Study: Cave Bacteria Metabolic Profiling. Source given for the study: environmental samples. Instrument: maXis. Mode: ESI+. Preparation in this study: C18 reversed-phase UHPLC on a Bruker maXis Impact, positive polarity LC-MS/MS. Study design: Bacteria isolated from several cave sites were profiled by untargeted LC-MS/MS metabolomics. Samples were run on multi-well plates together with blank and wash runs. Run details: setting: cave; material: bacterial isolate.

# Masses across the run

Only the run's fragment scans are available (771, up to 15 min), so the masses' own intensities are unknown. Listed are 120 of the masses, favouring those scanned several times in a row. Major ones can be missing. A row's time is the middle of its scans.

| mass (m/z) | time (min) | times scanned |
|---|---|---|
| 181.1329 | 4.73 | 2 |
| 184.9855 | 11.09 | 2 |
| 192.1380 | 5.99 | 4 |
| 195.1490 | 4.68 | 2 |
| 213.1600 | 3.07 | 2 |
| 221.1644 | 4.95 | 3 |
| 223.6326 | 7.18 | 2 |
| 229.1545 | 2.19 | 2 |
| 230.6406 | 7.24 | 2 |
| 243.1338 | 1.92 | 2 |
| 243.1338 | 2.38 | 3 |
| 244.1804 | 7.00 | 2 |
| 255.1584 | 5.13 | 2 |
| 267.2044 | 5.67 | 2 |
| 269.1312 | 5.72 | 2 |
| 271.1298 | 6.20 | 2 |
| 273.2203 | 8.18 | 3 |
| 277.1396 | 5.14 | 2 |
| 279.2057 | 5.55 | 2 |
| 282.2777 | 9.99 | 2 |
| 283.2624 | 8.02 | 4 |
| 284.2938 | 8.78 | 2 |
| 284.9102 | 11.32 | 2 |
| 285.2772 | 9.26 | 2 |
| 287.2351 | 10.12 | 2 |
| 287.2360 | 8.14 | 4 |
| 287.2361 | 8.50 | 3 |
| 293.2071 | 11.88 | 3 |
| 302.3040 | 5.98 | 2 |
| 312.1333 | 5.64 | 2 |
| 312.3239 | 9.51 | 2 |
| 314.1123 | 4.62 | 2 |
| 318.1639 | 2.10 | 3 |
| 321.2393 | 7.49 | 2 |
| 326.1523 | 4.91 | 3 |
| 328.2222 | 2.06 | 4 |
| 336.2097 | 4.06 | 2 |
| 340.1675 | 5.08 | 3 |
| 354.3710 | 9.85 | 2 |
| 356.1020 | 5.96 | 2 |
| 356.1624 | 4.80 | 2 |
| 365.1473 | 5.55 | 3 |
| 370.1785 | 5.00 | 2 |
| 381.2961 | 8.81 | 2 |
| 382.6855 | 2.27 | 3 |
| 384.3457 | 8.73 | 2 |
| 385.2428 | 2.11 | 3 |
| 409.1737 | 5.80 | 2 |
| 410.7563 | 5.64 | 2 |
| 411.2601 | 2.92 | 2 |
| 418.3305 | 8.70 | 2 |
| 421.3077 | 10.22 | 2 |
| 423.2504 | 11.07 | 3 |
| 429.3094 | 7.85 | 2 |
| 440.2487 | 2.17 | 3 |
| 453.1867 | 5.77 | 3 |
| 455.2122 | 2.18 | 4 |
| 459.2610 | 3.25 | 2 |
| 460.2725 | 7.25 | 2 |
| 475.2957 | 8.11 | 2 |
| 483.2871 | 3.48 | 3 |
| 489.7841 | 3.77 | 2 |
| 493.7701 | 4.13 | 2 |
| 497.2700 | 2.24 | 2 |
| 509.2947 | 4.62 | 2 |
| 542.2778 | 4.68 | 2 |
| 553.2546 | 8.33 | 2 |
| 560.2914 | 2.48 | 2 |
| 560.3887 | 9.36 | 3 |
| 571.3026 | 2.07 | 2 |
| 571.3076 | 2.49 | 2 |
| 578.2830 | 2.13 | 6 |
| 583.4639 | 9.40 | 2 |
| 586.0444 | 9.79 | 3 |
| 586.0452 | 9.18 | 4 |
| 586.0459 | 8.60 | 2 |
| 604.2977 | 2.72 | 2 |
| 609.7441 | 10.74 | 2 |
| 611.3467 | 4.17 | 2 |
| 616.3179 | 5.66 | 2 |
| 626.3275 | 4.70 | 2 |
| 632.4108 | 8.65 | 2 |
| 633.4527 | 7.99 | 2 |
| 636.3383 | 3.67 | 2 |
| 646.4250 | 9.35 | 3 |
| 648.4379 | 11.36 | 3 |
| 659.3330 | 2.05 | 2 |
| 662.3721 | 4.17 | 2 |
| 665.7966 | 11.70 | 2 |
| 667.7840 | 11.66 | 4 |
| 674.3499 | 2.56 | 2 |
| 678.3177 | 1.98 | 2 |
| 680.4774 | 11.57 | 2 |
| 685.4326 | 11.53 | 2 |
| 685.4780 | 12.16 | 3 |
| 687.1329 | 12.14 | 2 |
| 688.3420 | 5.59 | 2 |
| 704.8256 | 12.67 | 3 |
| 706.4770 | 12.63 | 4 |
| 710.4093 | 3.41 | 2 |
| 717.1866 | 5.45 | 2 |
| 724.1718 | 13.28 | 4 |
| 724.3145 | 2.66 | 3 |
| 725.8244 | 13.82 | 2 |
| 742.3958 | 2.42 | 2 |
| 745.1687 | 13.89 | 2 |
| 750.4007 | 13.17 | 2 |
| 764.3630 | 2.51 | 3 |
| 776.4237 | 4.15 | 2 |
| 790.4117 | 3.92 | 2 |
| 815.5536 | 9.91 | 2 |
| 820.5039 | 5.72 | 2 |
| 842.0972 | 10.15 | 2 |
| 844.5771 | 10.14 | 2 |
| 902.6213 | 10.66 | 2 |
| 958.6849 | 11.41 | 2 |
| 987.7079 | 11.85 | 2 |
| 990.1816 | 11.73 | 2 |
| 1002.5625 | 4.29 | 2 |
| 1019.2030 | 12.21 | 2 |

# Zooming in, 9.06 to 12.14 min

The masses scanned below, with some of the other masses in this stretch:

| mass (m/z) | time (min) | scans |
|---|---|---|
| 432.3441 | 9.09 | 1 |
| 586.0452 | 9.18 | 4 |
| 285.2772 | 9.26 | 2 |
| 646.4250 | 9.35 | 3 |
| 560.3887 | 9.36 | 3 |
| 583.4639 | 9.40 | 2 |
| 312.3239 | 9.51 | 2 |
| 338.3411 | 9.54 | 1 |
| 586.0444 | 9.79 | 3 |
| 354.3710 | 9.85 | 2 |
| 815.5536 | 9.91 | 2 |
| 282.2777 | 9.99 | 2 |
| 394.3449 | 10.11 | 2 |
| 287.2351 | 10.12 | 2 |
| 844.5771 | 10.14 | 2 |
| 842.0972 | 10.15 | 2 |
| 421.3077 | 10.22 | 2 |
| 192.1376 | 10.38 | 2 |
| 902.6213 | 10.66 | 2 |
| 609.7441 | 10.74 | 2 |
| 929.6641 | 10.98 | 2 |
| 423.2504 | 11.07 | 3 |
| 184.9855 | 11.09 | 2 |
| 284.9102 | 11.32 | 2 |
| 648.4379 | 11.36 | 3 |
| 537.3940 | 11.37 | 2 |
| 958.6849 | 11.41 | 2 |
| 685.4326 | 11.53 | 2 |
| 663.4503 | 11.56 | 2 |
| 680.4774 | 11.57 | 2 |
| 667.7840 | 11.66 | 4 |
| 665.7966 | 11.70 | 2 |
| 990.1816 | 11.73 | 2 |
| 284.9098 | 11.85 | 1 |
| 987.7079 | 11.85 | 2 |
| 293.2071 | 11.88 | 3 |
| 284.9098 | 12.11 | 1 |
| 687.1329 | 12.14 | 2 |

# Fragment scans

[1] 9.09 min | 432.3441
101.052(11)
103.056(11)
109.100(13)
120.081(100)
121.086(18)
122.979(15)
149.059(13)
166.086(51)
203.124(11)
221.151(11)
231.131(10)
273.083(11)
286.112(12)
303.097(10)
Composition C27H46NO3+; not identified further. Estimated probability 0.93.
Peaks:
109.100 = C8H13+
120.081 = C8H10N+
149.059 = C9H9O2+
166.086 = C9H12NO2+

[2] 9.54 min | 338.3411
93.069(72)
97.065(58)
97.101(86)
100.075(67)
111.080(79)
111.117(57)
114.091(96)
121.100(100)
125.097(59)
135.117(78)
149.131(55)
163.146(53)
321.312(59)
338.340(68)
C22H43NO, [M+H]+: FA 22:1 amide or an isomer (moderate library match).
Peaks:
93.069 = C7H9+
97.065 = C6H9O+
97.101 = C7H13+
100.075 = C5H10NO+
111.080 = C7H11O+
111.117 = C8H15+
114.091 = C6H12NO+
121.100 = C9H13+
125.097 = C8H13O+
135.117 = C10H15+
149.131 = C11H17+
321.312 = C22H41O+ (NH3 lost)
338.340 = precursor

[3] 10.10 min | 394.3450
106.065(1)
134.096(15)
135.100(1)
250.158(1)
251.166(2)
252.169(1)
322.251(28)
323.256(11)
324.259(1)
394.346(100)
Tentatively DODPA, CC(C)(C)CC(C)(C)c1ccc(Nc2ccc(C(C)(C)CC(C)(C)C)cc2)cc1 (C28H43N, [M+H]+). Estimated probability 0.69.
Peaks:
134.096 = C9H12N+
322.251 = C23H32N+ (C5H12 lost)
394.346 = precursor
Ranked candidates for C28H43N [M+H]+:
DODPA, CC(C)(C)CC(C)(C)c1ccc(Nc2ccc(C(C)(C)CC(C)(C)C)cc2)cc1 0.69
CCCCCC(C)(C)c1ccc(Nc2ccc(C(C)(C)CCCCC)cc2)cc1 0.12
CCC(C)(C)C(C)(C)c1ccc(Nc2ccc(C(C)(C)C(C)(C)CC)cc2)cc1 0.04
none of these 0.15

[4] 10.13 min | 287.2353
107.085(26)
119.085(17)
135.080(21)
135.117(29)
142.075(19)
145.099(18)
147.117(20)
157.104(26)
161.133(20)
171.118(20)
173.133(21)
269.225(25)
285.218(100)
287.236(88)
Composition C20H31O+; not identified further. Estimated probability 0.90.
Peaks:
107.085 = C8H11+
119.085 = C9H11+
135.080 = C9H11O+
135.117 = C10H15+
147.117 = C11H15+
161.133 = C12H17+
171.118 = C13H15+
173.133 = C13H17+
269.225 = C20H29+ (H2O lost)
287.236 = precursor

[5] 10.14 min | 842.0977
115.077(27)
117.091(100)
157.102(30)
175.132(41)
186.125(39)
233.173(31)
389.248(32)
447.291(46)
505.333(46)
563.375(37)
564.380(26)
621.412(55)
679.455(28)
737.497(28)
No formula scored well. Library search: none.

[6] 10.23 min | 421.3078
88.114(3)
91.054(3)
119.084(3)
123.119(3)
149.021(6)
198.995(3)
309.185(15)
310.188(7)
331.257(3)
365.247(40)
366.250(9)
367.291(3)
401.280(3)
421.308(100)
Precursor loses C4H8 to 365.247. Low-mass fragments fit 88.114 C5H14N+. No formula scored well. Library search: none.

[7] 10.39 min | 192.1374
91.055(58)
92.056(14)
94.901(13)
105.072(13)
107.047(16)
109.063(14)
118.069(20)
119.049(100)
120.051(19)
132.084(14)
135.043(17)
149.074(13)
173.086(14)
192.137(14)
Composition C12H18NO+; not identified further. Much of the strong signal is not assigned to this ion.

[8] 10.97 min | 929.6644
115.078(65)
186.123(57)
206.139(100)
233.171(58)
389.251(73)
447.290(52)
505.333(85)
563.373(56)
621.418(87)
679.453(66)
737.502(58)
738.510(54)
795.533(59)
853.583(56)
No formula scored well. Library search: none.

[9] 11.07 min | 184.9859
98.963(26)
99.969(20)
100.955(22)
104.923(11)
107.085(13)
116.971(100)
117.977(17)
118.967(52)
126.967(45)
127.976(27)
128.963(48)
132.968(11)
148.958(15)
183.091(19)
Reads as inorganic or metal-containing ion. Estimated probability 0.80.

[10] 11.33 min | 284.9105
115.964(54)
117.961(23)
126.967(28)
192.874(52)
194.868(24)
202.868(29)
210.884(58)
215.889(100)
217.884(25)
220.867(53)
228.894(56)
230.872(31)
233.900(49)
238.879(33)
Reads as inorganic or metal-containing ion. Estimated probability 0.80.

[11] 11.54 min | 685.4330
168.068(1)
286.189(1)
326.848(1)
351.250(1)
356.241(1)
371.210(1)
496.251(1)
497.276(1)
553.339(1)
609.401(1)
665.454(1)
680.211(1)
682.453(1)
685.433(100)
Best ion formula, uncertain: C42H63NaO4P+. Another ion of the same compound would help confirm this.

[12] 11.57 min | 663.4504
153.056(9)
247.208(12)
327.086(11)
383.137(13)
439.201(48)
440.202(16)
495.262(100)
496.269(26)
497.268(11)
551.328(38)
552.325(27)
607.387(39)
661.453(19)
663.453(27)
Likely formula C42H63O4P ([M+H]+, ion C42H64O4P+). Estimated probability 0.88.
Peaks:
247.208 = C17H27O+
383.137 = C22H24O4P+
439.201 = C26H32O4P+
495.262 = C30H40O4P+
551.328 = C34H48O4P+
607.387 = C38H56O4P+ (C4H8 lost)
663.453 = precursor
Ranked candidates for C42H63O4P [M+H]+:
Tris(2,4-di-tert-butylphenyl)phosphate, CC(C)(C)c1ccc(OP(=O)(Oc2ccc(C(C)(C)C)cc2C(C)(C)C)Oc2ccc(C(C)(C)C)cc2C(C)(C)C)c(C(C)(C)C)c1 0.42
tris(2,6-ditert-butylphenyl) phosphate, CC(C)(C)c1cccc(C(C)(C)C)c1OP(=O)(Oc1c(C(C)(C)C)cccc1C(C)(C)C)Oc1c(C(C)(C)C)cccc1C(C)(C)C 0.05
tris(2,5-ditert-butylphenyl) phosphate, CC(C)(C)c1ccc(C(C)(C)C)c(OP(=O)(Oc2cc(C(C)(C)C)ccc2C(C)(C)C)Oc2cc(C(C)(C)C)ccc2C(C)(C)C)c1 0.03
none of these 0.50

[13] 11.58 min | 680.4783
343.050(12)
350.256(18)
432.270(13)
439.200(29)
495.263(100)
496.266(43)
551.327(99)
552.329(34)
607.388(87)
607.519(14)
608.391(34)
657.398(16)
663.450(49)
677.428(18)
Comes out with scan 12, and the two masses fit one molecule, C42H63O4P, as [M+H]+ there and [M+NH4]+ here. The ion is then C42H67NO4P+.
Peaks:
432.270 = C25H39NO3P+
439.200 = C26H32O4P+
495.263 = C30H40O4P+
551.327 = C34H48O4P+
607.388 = C38H56O4P+ (C4H11N lost)
663.450 = C42H64O4P+ (NH3 lost)

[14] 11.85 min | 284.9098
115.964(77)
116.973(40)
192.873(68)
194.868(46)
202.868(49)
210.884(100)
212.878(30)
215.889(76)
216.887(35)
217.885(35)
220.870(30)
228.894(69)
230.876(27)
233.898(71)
Reads as inorganic or metal-containing ion. Estimated probability 0.80.

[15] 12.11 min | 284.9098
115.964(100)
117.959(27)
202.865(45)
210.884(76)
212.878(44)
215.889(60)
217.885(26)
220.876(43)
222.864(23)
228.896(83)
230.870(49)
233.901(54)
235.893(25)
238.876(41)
Reads as inorganic or metal-containing ion. Estimated probability 0.80.

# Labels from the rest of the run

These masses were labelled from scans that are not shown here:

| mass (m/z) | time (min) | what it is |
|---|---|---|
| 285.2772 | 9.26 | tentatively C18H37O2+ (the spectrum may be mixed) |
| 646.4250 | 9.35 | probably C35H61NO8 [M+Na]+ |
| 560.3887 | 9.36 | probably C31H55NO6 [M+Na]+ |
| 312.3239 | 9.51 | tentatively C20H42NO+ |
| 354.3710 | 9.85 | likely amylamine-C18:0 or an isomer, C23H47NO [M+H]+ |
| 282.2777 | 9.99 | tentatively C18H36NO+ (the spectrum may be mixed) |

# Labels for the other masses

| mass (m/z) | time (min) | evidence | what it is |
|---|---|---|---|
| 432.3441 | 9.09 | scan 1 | C27H46NO3+ |
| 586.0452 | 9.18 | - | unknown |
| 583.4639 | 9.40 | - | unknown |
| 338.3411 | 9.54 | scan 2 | tentatively FA 22:1 amide or an isomer, C22H43NO [M+H]+, usually a lab contaminant |
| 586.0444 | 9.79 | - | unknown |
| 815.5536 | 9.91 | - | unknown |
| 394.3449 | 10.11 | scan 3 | tentatively DODPA, C28H43N [M+H]+, usually a lab contaminant |
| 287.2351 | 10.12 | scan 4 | C20H31O+ |
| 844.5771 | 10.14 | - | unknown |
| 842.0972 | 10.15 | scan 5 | unknown |
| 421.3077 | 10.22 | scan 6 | unknown |
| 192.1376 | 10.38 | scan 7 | probably C12H18NO+ (the spectrum may be mixed) |
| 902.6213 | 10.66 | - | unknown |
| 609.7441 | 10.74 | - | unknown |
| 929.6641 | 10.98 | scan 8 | unknown |
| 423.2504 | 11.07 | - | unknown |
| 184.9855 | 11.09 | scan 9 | probably an inorganic or metal-containing ion |
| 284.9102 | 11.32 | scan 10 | probably an inorganic or metal-containing ion |
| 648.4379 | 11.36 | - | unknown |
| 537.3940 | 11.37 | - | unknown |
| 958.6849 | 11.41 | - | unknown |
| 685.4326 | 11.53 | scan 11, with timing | probably [M+Na]+ of the molecule that gives 663.4503 (C42H63O4P) |
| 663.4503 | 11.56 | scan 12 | probably C42H63O4P [M+H]+ |
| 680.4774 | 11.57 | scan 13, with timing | probably [M+NH4]+ of the molecule that gives 663.4503 (C42H63O4P) |
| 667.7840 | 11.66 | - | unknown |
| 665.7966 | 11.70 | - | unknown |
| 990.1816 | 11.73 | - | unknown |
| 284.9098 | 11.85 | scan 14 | probably an inorganic or metal-containing ion |
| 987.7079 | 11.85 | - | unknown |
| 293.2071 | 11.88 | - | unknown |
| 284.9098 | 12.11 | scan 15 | probably an inorganic or metal-containing ion |
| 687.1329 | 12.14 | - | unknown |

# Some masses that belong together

- At 11.56 min, 3 masses probably come from one molecule, C42H63O4P: 663.4503 [M+H]+, 685.4326 [M+Na]+ and 680.4774 [M+NH4]+.